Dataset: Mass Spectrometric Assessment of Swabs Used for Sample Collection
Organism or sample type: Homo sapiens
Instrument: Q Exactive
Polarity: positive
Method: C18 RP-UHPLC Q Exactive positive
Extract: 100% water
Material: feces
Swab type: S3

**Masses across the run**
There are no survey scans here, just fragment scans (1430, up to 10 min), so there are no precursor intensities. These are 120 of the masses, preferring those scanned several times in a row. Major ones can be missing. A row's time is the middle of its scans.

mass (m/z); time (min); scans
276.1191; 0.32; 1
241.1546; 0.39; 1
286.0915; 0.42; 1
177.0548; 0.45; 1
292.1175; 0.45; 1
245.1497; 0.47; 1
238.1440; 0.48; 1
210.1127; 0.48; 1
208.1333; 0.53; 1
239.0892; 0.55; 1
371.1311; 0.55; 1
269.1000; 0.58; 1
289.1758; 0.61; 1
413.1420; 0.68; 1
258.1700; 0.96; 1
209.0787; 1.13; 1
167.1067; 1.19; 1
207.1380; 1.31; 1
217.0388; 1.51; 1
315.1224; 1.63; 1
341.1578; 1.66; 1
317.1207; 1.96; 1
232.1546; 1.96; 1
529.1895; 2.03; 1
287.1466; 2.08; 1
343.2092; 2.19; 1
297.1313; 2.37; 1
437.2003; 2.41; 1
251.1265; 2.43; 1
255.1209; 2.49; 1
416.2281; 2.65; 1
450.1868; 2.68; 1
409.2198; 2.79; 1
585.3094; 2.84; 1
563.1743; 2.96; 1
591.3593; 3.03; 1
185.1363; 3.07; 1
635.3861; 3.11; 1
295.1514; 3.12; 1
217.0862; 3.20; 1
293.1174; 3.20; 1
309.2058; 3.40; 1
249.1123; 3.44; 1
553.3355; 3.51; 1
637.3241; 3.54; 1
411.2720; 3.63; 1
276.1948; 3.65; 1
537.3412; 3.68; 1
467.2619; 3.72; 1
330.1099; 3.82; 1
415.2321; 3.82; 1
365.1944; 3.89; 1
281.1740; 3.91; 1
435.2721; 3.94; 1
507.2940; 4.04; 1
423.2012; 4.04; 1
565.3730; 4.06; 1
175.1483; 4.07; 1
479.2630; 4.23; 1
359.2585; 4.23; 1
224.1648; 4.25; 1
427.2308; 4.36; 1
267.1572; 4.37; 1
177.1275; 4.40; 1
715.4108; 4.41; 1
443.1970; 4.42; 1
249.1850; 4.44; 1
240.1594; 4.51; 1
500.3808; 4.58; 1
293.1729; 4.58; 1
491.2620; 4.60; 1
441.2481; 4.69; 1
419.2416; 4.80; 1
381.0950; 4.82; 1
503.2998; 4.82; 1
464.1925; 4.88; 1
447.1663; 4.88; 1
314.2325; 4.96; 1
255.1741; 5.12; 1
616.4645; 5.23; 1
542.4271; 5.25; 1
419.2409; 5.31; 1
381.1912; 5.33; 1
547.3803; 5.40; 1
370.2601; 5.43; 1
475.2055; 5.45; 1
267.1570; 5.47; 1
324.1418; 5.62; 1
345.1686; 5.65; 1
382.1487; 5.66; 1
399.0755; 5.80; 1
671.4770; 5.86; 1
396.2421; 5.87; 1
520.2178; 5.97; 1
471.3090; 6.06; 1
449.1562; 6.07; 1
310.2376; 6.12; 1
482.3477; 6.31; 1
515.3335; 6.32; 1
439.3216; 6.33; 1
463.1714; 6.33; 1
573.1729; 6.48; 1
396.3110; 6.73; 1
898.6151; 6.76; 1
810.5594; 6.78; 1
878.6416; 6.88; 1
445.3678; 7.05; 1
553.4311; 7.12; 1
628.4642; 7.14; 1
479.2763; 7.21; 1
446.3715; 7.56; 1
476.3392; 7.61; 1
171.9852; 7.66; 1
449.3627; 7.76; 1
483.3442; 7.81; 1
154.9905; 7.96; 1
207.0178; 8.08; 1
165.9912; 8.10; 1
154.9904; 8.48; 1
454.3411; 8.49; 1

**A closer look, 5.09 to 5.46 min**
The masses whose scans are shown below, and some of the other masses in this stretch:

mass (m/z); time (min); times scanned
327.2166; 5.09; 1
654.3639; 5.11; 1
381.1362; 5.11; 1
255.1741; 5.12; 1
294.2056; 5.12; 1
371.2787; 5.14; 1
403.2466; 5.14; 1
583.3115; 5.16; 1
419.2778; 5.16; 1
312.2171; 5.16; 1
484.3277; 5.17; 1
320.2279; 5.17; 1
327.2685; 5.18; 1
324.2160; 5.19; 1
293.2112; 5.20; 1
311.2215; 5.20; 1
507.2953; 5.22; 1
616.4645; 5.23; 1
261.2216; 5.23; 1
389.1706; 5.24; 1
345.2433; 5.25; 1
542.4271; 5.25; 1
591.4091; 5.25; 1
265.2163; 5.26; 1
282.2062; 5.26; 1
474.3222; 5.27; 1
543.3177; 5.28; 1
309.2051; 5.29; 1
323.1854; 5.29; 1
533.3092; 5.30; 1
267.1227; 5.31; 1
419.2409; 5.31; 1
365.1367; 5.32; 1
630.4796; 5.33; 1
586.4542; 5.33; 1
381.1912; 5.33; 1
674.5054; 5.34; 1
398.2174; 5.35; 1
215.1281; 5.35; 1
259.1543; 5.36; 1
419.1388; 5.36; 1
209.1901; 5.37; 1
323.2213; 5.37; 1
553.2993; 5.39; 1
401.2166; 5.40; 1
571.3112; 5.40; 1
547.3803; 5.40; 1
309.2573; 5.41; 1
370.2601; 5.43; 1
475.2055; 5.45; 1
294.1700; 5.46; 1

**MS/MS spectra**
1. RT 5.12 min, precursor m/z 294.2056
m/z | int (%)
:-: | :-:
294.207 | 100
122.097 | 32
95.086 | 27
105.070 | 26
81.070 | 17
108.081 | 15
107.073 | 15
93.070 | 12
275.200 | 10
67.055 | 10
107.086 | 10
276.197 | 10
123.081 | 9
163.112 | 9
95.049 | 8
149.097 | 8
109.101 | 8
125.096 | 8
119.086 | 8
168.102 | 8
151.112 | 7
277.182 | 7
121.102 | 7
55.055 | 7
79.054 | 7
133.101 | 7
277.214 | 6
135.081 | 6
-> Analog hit: FA 18:3;O2 | [M+H-H2O]+ | delta +0.9952 | +N -CH. That gives C17H28NO3+. The formula is firmer than the structure.
Peaks:
294.207 precursor
276.197 C17H26NO2+
163.112 C11H15O+
151.112 C10H15O+
149.097 C10H13O+
135.081 C9H11O+
133.101 C10H13+
125.096 C8H13O+
123.081 C8H11O+
122.097 C8H12N+
121.102 C9H13+
119.086 C9H11+
109.101 C8H13+
108.081 C7H10N+
107.086 C8H11+
105.070 C8H9+
95.086 C7H11+
95.049 C6H7O+
93.070 C7H9+
81.070 C6H9+
79.054 C6H7+
67.055 C5H7+
55.055 C4H7+

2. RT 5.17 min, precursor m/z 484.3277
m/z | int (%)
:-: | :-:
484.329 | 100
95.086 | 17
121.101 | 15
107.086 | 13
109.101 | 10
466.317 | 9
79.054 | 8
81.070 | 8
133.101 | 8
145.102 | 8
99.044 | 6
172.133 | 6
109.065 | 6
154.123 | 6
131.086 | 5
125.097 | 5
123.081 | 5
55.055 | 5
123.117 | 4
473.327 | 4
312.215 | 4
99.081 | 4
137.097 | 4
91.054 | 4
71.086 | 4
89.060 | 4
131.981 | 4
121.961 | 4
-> Tentative composition C26H46NO7+. (p = 0.82).
Peaks:
484.329 precursor
466.317 C26H44NO6+
172.133 C9H18NO2+
154.123 C9H16NO+
145.102 C11H13+
137.097 C9H13O+
133.101 C10H13+
131.086 C10H11+
125.097 C8H13O+
123.117 C9H15+
123.081 C8H11O+
121.101 C9H13+
109.101 C8H13+
109.065 C7H9O+
107.086 C8H11+
99.081 C6H11O+
99.044 C5H7O2+
95.086 C7H11+
91.054 C7H7+
81.070 C6H9+
79.054 C6H7+
71.086 C5H11+
55.055 C4H7+

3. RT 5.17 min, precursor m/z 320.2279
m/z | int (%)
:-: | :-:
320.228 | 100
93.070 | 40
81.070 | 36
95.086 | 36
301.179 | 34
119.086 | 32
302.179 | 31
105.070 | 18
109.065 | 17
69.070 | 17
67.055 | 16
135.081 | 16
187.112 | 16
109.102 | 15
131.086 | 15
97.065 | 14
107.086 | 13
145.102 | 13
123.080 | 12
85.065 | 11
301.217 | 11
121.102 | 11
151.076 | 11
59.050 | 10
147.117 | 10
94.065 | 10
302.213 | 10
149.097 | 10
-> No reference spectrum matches. No confident formula. Fragments with one fitting formula: 119.086 C9H11+, 109.102 C8H13+, 109.065 C7H9O+, 107.086 C8H11+, 105.070 C8H9+, 97.065 C6H9O+, 95.086 C7H11+, 94.065 C6H8N+, 93.070 C7H9+, 85.065 C5H9O+, 81.070 C6H9+, 69.070 C5H9+, 67.055 C5H7+, 59.050 C3H7O+.

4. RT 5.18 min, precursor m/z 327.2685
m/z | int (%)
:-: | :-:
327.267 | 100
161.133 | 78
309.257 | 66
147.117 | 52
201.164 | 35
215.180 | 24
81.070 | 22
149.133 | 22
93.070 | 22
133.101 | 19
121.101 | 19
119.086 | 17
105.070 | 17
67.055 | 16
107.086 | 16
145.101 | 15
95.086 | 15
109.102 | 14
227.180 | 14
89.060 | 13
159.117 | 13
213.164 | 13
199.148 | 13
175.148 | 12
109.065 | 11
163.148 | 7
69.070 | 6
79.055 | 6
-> The ion is C23H35O+. (p = 1.00). Likely class: Steroids and steroid derivatives.
Peaks:
327.267 precursor
309.257 C23H33+
227.180 C17H23+
215.180 C16H23+
213.164 C16H21+
201.164 C15H21+
199.148 C15H19+
175.148 C13H19+
163.148 C12H19+
161.133 C12H17+
159.117 C12H15+
149.133 C11H17+
147.117 C11H15+
145.101 C11H13+
133.101 C10H13+
121.101 C9H13+
119.086 C9H11+
109.102 C8H13+
109.065 C7H9O+
107.086 C8H11+
105.070 C8H9+
95.086 C7H11+
93.070 C7H9+
81.070 C6H9+
79.055 C6H7+
69.070 C5H9+
67.055 C5H7+
Candidates for C23H34O [M+H]+, with the chance of each:
7% C=C1C=CCC23CCC4C(CCC5CC(O)CCC54C)C2CCC13
6% C#CC(C)C1CCC2C3CC=C4CC(O)CCC4(C)C3CCC12C
3% CC1CC(O)CC2CCC3=C4CCC5CCCCC5C4=CCC3C12
84% other

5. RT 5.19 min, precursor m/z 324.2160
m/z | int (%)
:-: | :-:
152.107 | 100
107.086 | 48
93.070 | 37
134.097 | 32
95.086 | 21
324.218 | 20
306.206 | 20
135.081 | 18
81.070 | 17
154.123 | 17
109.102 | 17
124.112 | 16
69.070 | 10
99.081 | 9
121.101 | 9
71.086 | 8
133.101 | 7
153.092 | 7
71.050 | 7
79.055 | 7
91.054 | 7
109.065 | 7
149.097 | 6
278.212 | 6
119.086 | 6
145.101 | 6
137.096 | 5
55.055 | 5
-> Tentative composition C18H30NO4+. (p = 0.89).
Peaks:
324.218 precursor
306.206 C18H28NO3+
278.212 C17H28NO2+
154.123 C9H16NO+
153.092 C9H13O2+
152.107 C9H14NO+
149.097 C10H13O+
145.101 C11H13+
137.096 C9H13O+
135.081 C9H11O+
134.097 C9H12N+
133.101 C10H13+
124.112 C8H14N+
121.101 C9H13+
119.086 C9H11+
109.102 C8H13+
109.065 C7H9O+
107.086 C8H11+
99.081 C6H11O+
95.086 C7H11+
93.070 C7H9+
91.054 C7H7+
81.070 C6H9+
79.055 C6H7+
71.086 C5H11+
71.050 C4H7O+
69.070 C5H9+
55.055 C4H7+

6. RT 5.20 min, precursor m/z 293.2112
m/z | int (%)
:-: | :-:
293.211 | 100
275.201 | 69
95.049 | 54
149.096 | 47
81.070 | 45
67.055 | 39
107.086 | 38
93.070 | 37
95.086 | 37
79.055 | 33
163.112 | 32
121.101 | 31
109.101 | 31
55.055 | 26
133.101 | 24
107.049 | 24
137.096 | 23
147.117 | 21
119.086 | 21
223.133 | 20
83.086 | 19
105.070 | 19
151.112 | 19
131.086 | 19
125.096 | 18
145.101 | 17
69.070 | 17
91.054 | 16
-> The ion is C18H29O3+. (p = 1.00).
Peaks:
293.211 precursor
275.201 C18H27O2+
223.133 C13H19O3+
163.112 C11H15O+
151.112 C10H15O+
149.096 C10H13O+
147.117 C11H15+
145.101 C11H13+
137.096 C9H13O+
133.101 C10H13+
131.086 C10H11+
125.096 C8H13O+
121.101 C9H13+
119.086 C9H11+
109.101 C8H13+
107.086 C8H11+
107.049 C7H7O+
105.070 C8H9+
95.086 C7H11+
95.049 C6H7O+
93.070 C7H9+
91.054 C7H7+
83.086 C6H11+
81.070 C6H9+
79.055 C6H7+
69.070 C5H9+
67.055 C5H7+
55.055 C4H7+

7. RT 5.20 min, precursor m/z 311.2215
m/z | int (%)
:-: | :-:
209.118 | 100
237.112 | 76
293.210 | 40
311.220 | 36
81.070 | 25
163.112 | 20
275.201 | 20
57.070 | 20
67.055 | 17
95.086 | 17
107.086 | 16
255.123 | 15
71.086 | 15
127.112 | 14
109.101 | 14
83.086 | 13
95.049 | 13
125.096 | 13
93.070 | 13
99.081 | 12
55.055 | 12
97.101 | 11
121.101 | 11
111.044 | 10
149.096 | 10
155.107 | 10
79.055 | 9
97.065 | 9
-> The ion is C18H31O4+. (p = 0.99).
Peaks:
311.220 precursor
275.201 C18H27O2+
209.118 C12H17O3+
163.112 C11H15O+
155.107 C9H15O2+
149.096 C10H13O+
127.112 C8H15O+
125.096 C8H13O+
121.101 C9H13+
111.044 C6H7O2+
109.101 C8H13+
107.086 C8H11+
99.081 C6H11O+
97.101 C7H13+
97.065 C6H9O+
95.086 C7H11+
95.049 C6H7O+
93.070 C7H9+
83.086 C6H11+
81.070 C6H9+
79.055 C6H7+
71.086 C5H11+
67.055 C5H7+
57.070 C4H9+
55.055 C4H7+

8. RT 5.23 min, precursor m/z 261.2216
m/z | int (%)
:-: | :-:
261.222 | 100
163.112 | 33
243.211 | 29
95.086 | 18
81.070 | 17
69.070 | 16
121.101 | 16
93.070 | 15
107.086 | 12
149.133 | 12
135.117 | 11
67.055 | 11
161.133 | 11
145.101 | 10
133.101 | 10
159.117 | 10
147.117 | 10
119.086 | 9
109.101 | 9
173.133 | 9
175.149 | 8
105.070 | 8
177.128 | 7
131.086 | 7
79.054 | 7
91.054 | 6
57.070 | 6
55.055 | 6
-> The ion is C18H29O+. (p = 1.00).
Peaks:
261.222 precursor
243.211 C18H27+
177.128 C12H17O+
175.149 C13H19+
173.133 C13H17+
163.112 C11H15O+
161.133 C12H17+
159.117 C12H15+
149.133 C11H17+
147.117 C11H15+
145.101 C11H13+
135.117 C10H15+
133.101 C10H13+
131.086 C10H11+
121.101 C9H13+
119.086 C9H11+
109.101 C8H13+
107.086 C8H11+
105.070 C8H9+
95.086 C7H11+
93.070 C7H9+
91.054 C7H7+
81.070 C6H9+
79.054 C6H7+
69.070 C5H9+
67.055 C5H7+
57.070 C4H9+
55.055 C4H7+

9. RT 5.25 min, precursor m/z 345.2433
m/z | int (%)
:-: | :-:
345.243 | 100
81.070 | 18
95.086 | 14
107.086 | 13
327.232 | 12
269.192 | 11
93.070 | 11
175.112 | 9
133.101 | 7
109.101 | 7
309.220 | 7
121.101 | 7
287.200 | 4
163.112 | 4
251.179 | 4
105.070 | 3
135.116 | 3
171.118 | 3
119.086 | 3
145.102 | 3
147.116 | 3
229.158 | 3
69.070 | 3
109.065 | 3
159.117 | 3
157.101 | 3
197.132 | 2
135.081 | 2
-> The ion is C22H33O3+. (p = 1.00). Likely class: Steroids and steroid derivatives.
Peaks:
345.243 precursor
327.232 C22H31O2+
197.132 C15H17+
175.112 C12H15O+
171.118 C13H15+
163.112 C11H15O+
159.117 C12H15+
157.101 C12H13+
147.116 C11H15+
145.102 C11H13+
135.116 C10H15+
135.081 C9H11O+
133.101 C10H13+
121.101 C9H13+
119.086 C9H11+
109.101 C8H13+
109.065 C7H9O+
107.086 C8H11+
105.070 C8H9+
95.086 C7H11+
93.070 C7H9+
81.070 C6H9+
69.070 C5H9+
Candidates for C22H32O3 [M+H]+, with the chance of each:
8% CC(C=O)C1CCC2C3C(=O)C=C4CC(O)CCC4(C)C3CCC12C (in silico)
3% CC(C=O)C1CCC2C3=CC=C4CC(O)(O)CCC4(C)C3CCC21C
3% CC(C=O)C1CCC2C3=CC=C4CCCC(O)(O)C4(C)C3CCC21C
86% other

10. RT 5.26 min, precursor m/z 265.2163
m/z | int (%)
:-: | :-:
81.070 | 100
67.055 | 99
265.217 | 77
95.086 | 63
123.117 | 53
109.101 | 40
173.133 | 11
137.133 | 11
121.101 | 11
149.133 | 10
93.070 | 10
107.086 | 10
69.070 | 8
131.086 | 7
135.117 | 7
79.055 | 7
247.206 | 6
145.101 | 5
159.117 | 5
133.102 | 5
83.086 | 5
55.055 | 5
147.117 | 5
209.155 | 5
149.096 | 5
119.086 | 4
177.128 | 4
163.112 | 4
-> The ion is C17H29O2+. (p = 1.00).
Peaks:
265.217 precursor
247.206 C17H27O+
209.155 C13H21O2+
149.133 C11H17+
149.096 C10H13O+
147.117 C11H15+
145.101 C11H13+
137.133 C10H17+
135.117 C10H15+
133.102 C10H13+
131.086 C10H11+
123.117 C9H15+
121.101 C9H13+
119.086 C9H11+
109.101 C8H13+
107.086 C8H11+
95.086 C7H11+
93.070 C7H9+
83.086 C6H11+
81.070 C6H9+
79.055 C6H7+
69.070 C5H9+
67.055 C5H7+
55.055 C4H7+

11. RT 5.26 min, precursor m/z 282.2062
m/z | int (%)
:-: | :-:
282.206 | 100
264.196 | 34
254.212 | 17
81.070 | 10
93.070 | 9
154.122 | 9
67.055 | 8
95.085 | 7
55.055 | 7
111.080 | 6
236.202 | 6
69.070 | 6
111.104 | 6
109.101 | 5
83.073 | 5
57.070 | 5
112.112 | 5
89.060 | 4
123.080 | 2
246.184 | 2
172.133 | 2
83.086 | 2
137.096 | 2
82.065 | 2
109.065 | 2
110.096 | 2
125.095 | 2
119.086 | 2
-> The ion is C16H28NO3+. (p = 1.00).
Peaks:
282.206 precursor
264.196 C16H26NO2+
254.212 C15H28NO2+
236.202 C15H26NO+
172.133 C9H18NO2+
154.122 C9H16NO+
137.096 C9H13O+
125.095 C8H13O+
123.080 C8H11O+
119.086 C9H11+
112.112 C7H14N+
111.080 C7H11O+
110.096 C7H12N+
109.101 C8H13+
109.065 C7H9O+
95.085 C7H11+
93.070 C7H9+
83.086 C6H11+
82.065 C5H8N+
81.070 C6H9+
69.070 C5H9+
67.055 C5H7+
57.070 C4H9+
55.055 C4H7+

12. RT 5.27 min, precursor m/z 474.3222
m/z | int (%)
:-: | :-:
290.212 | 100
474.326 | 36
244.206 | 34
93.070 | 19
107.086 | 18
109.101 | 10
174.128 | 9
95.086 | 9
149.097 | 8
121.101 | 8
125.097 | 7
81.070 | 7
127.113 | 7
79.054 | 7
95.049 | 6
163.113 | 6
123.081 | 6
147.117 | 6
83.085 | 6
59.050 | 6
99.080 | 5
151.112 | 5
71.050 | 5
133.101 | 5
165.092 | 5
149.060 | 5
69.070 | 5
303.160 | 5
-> The ion is C28H44NO5+. (p = 0.98).
Peaks:
474.326 precursor
303.160 C18H23O4+
290.212 C18H28NO2+
244.206 C17H26N+
174.128 C12H16N+
165.092 C10H13O2+
163.113 C11H15O+
151.112 C10H15O+
149.097 C10H13O+
149.060 C9H9O2+
147.117 C11H15+
133.101 C10H13+
127.113 C8H15O+
125.097 C8H13O+
123.081 C8H11O+
121.101 C9H13+
109.101 C8H13+
107.086 C8H11+
99.080 C6H11O+
95.086 C7H11+
95.049 C6H7O+
93.070 C7H9+
83.085 C6H11+
81.070 C6H9+
79.054 C6H7+
71.050 C4H7O+
69.070 C5H9+
59.050 C3H7O+

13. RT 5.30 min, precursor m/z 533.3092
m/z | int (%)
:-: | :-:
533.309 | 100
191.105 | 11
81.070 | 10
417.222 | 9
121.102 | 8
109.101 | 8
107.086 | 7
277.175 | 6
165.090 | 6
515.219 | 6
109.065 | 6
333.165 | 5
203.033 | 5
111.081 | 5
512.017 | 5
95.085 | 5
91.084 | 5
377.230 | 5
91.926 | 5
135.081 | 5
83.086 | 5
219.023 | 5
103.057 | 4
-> The ion is C28H46NaO8+. Another ion of the same compound would help confirm this. (p = 0.91).
Peaks:
533.309 precursor
377.230 C20H34NaO5+
203.033 C11H7O4+
191.105 C10H16NaO2+
165.090 C10H13O2+
135.081 C9H11O+
121.102 C9H13+
111.081 C7H11O+
109.101 C8H13+
109.065 C7H9O+
107.086 C8H11+
95.085 C7H11+
83.086 C6H11+
81.070 C6H9+

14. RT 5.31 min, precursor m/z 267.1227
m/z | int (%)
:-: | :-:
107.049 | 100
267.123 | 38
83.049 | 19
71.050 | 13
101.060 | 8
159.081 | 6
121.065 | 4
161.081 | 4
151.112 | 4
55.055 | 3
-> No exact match. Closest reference: Phomopsolid B, CC=C(C)C(=O)OC1C=CC(=O)OC1C=CC(O)C(C)O ([M+H-H2O]+ 279.1227), shifted by -12.0000 (-C). Ion formula C14H19O5+. The link is tentative.
Peaks:
267.123 precursor
121.065 C8H9O+
107.049 C7H7O+
101.060 C5H9O2+
83.049 C5H7O+
71.050 C4H7O+
55.055 C4H7+

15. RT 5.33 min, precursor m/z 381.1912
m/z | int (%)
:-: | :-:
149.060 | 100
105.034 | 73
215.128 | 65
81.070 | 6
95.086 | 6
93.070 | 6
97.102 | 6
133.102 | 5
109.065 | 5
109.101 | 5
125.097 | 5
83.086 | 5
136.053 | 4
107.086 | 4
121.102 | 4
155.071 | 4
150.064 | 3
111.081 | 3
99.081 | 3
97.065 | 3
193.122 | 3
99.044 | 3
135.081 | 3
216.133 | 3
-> C20H29O7+; most likely C20H28O7 as [M+H]+. No structure assigned. (p = 0.95). Likely class: Benzene and substituted derivatives.
Peaks:
215.128 C11H19O4+
149.060 C9H9O2+
133.102 C10H13+
125.097 C8H13O+
109.101 C8H13+
109.065 C7H9O+
105.034 C7H5O+
97.102 C7H13+
95.086 C7H11+
93.070 C7H9+
83.086 C6H11+
81.070 C6H9+
Candidates for C20H28O7 [M+H]+, with the chance of each:
20% O=C(O)CCCCCCCC(=O)OCCOCCOC(=O)c1ccccc1 (in silico)
80% other

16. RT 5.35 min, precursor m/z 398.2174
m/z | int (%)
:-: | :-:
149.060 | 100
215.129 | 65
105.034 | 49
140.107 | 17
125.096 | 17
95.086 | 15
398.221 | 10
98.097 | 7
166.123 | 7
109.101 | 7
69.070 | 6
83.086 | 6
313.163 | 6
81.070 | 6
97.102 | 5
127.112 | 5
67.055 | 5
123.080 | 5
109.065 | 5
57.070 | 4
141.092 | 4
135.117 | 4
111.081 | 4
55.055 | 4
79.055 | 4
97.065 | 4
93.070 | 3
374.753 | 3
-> Comes out with scan 15, and together they fit one molecule, C20H28O7, as [M+H]+ there and [M+NH4]+ here. So this ion is probably C20H32NO7+.
Peaks:
398.221 precursor
215.129 C11H19O4+
166.123 C10H16NO+
149.060 C9H9O2+
141.092 C8H13O2+
135.117 C10H15+
127.112 C8H15O+
125.096 C8H13O+
123.080 C8H11O+
111.081 C7H11O+
109.101 C8H13+
109.065 C7H9O+
105.034 C7H5O+
97.102 C7H13+
95.086 C7H11+
83.086 C6H11+
81.070 C6H9+
69.070 C5H9+
67.055 C5H7+
57.070 C4H9+
Candidates for C20H28O7 [M+NH4]+, with the chance of each:
20% O=C(O)CCCCCCCC(=O)OCCOCCOC(=O)c1ccccc1 (in silico)
80% other

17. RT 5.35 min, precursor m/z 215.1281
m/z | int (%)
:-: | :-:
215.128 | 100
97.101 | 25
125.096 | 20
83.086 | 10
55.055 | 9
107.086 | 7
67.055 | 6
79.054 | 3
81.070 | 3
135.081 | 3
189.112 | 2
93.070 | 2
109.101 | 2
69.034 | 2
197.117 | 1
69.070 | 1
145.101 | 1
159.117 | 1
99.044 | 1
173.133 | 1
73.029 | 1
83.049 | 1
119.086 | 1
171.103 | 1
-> The ion is C11H19O4+. (p = 1.00).
Peaks:
215.128 precursor
197.117 C11H17O3+
189.112 C9H17O4+
135.081 C9H11O+
125.096 C8H13O+
109.101 C8H13+
107.086 C8H11+
99.044 C5H7O2+
97.101 C7H13+
93.070 C7H9+
83.086 C6H11+
83.049 C5H7O+
81.070 C6H9+
79.054 C6H7+
73.029 C3H5O2+
69.070 C5H9+
69.034 C4H5O+
67.055 C5H7+
55.055 C4H7+

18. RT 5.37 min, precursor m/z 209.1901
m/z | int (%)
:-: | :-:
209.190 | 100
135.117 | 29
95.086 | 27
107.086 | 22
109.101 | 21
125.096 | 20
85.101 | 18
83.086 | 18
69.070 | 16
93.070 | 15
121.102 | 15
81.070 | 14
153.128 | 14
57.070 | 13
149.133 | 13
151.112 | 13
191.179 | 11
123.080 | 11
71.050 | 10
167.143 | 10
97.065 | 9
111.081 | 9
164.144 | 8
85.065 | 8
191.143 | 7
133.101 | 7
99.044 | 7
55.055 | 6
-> The ion is C14H25O+. (p = 1.00).
Peaks:
209.190 precursor
191.179 C14H23+
167.143 C11H19O+
153.128 C10H17O+
151.112 C10H15O+
149.133 C11H17+
135.117 C10H15+
125.096 C8H13O+
123.080 C8H11O+
121.102 C9H13+
111.081 C7H11O+
109.101 C8H13+
107.086 C8H11+
97.065 C6H9O+
95.086 C7H11+
93.070 C7H9+
85.101 C6H13+
85.065 C5H9O+
83.086 C6H11+
81.070 C6H9+
71.050 C4H7O+
69.070 C5H9+
57.070 C4H9+
55.055 C4H7+

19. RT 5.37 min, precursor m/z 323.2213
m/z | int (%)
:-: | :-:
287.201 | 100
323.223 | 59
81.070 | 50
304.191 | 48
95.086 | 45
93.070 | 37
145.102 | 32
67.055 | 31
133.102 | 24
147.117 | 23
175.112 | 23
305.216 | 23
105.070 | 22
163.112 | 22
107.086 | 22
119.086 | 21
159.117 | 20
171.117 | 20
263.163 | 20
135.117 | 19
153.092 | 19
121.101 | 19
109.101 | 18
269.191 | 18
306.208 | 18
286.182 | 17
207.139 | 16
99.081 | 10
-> The ion is C19H31O4+. (p = 0.99).
Peaks:
323.223 precursor
287.201 C19H27O2+
269.191 C19H25O+
207.139 C13H19O2+
175.112 C12H15O+
171.117 C13H15+
163.112 C11H15O+
159.117 C12H15+
153.092 C9H13O2+
147.117 C11H15+
145.102 C11H13+
135.117 C10H15+
133.102 C10H13+
121.101 C9H13+
119.086 C9H11+
109.101 C8H13+
107.086 C8H11+
105.070 C8H9+
99.081 C6H11O+
95.086 C7H11+
93.070 C7H9+
81.070 C6H9+
67.055 C5H7+

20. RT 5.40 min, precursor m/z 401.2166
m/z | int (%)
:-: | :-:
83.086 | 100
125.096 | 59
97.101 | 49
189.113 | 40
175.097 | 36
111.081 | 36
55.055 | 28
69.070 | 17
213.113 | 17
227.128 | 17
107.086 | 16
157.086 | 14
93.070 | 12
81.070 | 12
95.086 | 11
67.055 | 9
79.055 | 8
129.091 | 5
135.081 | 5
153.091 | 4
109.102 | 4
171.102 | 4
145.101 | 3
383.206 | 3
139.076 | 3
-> Tentative composition C20H33O8+. (p = 0.70).
Peaks:
227.128 C12H19O4+
213.113 C11H17O4+
189.113 C9H17O4+
175.097 C8H15O4+
157.086 C8H13O3+
135.081 C9H11O+
129.091 C7H13O2+
125.096 C8H13O+
111.081 C7H11O+
107.086 C8H11+
97.101 C7H13+
95.086 C7H11+
93.070 C7H9+
83.086 C6H11+
81.070 C6H9+
79.055 C6H7+
69.070 C5H9+
67.055 C5H7+
55.055 C4H7+

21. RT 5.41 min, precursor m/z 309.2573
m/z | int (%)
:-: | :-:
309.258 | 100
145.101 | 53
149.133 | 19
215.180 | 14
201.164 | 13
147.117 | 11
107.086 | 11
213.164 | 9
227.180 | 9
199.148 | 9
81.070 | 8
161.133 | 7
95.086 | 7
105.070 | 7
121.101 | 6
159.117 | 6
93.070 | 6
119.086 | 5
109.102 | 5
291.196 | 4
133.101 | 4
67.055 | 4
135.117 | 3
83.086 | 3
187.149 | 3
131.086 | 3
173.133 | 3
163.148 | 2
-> The ion is C23H33+. May be an in-source fragment. (p = 0.96).
Peaks:
309.258 precursor
227.180 C17H23+
215.180 C16H23+
213.164 C16H21+
201.164 C15H21+
199.148 C15H19+
187.149 C14H19+
173.133 C13H17+
163.148 C12H19+
161.133 C12H17+
159.117 C12H15+
149.133 C11H17+
147.117 C11H15+
145.101 C11H13+
135.117 C10H15+
133.101 C10H13+
131.086 C10H11+
121.101 C9H13+
119.086 C9H11+
109.102 C8H13+
107.086 C8H11+
105.070 C8H9+
95.086 C7H11+
93.070 C7H9+
83.086 C6H11+
81.070 C6H9+
67.055 C5H7+

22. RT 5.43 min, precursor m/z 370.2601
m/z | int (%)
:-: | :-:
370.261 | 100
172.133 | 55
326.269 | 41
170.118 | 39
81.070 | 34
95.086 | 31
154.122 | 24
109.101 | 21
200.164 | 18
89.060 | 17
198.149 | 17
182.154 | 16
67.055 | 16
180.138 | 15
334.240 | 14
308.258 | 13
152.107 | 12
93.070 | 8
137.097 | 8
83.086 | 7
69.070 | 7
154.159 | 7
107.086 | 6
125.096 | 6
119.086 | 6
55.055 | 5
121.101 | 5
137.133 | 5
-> Tentative composition C20H36NO5+. (p = 0.61).
Peaks:
370.261 precursor
326.269 C19H36NO3+
308.258 C19H34NO2+
200.164 C11H22NO2+
198.149 C11H20NO2+
182.154 C11H20NO+
180.138 C11H18NO+
172.133 C9H18NO2+
170.118 C9H16NO2+
154.159 C10H20N+
154.122 C9H16NO+
152.107 C9H14NO+
137.133 C10H17+
137.097 C9H13O+
125.096 C8H13O+
121.101 C9H13+
119.086 C9H11+
109.101 C8H13+
107.086 C8H11+
95.086 C7H11+
93.070 C7H9+
83.086 C6H11+
81.070 C6H9+
69.070 C5H9+
67.055 C5H7+
55.055 C4H7+

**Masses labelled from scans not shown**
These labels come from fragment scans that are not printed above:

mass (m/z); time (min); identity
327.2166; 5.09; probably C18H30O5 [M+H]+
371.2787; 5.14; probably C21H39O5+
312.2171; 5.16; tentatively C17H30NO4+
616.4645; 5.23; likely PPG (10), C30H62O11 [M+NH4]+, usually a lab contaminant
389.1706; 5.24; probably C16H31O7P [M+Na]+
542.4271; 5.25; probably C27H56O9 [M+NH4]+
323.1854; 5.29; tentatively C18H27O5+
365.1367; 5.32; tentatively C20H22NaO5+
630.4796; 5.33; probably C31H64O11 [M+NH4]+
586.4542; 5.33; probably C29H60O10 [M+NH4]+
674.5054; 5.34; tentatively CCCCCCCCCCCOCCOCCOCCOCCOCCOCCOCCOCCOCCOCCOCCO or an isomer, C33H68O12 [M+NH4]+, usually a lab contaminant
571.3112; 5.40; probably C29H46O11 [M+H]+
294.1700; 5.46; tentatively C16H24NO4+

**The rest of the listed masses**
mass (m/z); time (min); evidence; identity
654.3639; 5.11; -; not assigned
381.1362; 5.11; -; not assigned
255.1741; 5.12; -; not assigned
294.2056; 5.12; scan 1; C17H28NO3+
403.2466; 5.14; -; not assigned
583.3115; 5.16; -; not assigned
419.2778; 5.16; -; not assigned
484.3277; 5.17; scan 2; tentatively C26H46NO7+
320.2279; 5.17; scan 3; not assigned
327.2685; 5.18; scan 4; C23H35O+
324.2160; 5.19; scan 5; tentatively C18H30NO4+
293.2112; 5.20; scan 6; C18H29O3+
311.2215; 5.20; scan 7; C18H31O4+
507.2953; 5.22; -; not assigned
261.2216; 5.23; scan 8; C18H29O+
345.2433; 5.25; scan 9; C22H33O3+
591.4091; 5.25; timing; probably [M+Na]+ of the molecule that gives 586.4542 (C29H60O10)
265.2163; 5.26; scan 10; C17H29O2+
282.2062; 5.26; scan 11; C16H28NO3+
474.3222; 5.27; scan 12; C28H44NO5+
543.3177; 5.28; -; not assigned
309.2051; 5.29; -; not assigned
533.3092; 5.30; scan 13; probably C28H46NaO8+
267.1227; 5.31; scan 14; C14H19O5+
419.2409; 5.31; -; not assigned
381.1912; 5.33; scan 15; probably C20H28O7 [M+H]+
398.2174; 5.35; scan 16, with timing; probably [M+NH4]+ of the molecule that gives 381.1912 (C20H28O7)
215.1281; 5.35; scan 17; C11H19O4+
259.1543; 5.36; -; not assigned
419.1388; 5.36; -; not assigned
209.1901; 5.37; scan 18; C14H25O+
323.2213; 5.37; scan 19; C19H31O4+
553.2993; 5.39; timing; probably [M+H-H2O]+ of the molecule that gives 571.3112 (C29H46O11)
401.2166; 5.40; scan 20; tentatively C20H33O8+
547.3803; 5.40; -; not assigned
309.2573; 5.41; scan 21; probably C23H33+
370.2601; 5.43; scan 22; tentatively C20H36NO5+
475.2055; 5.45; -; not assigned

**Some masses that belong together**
- At 5.33 min, 2 masses probably come from one molecule, C29H60O10: 586.4542 [M+NH4]+ and 591.4091 [M+Na]+.
- At 5.33 min, 2 masses probably come from one molecule, C20H28O7: 381.1912 [M+H]+ and 398.2174 [M+NH4]+.
- At 5.40 min, 2 masses probably come from one molecule, C29H46O11: 571.3112 [M+H]+ and 553.2993 [M+H-H2O]+.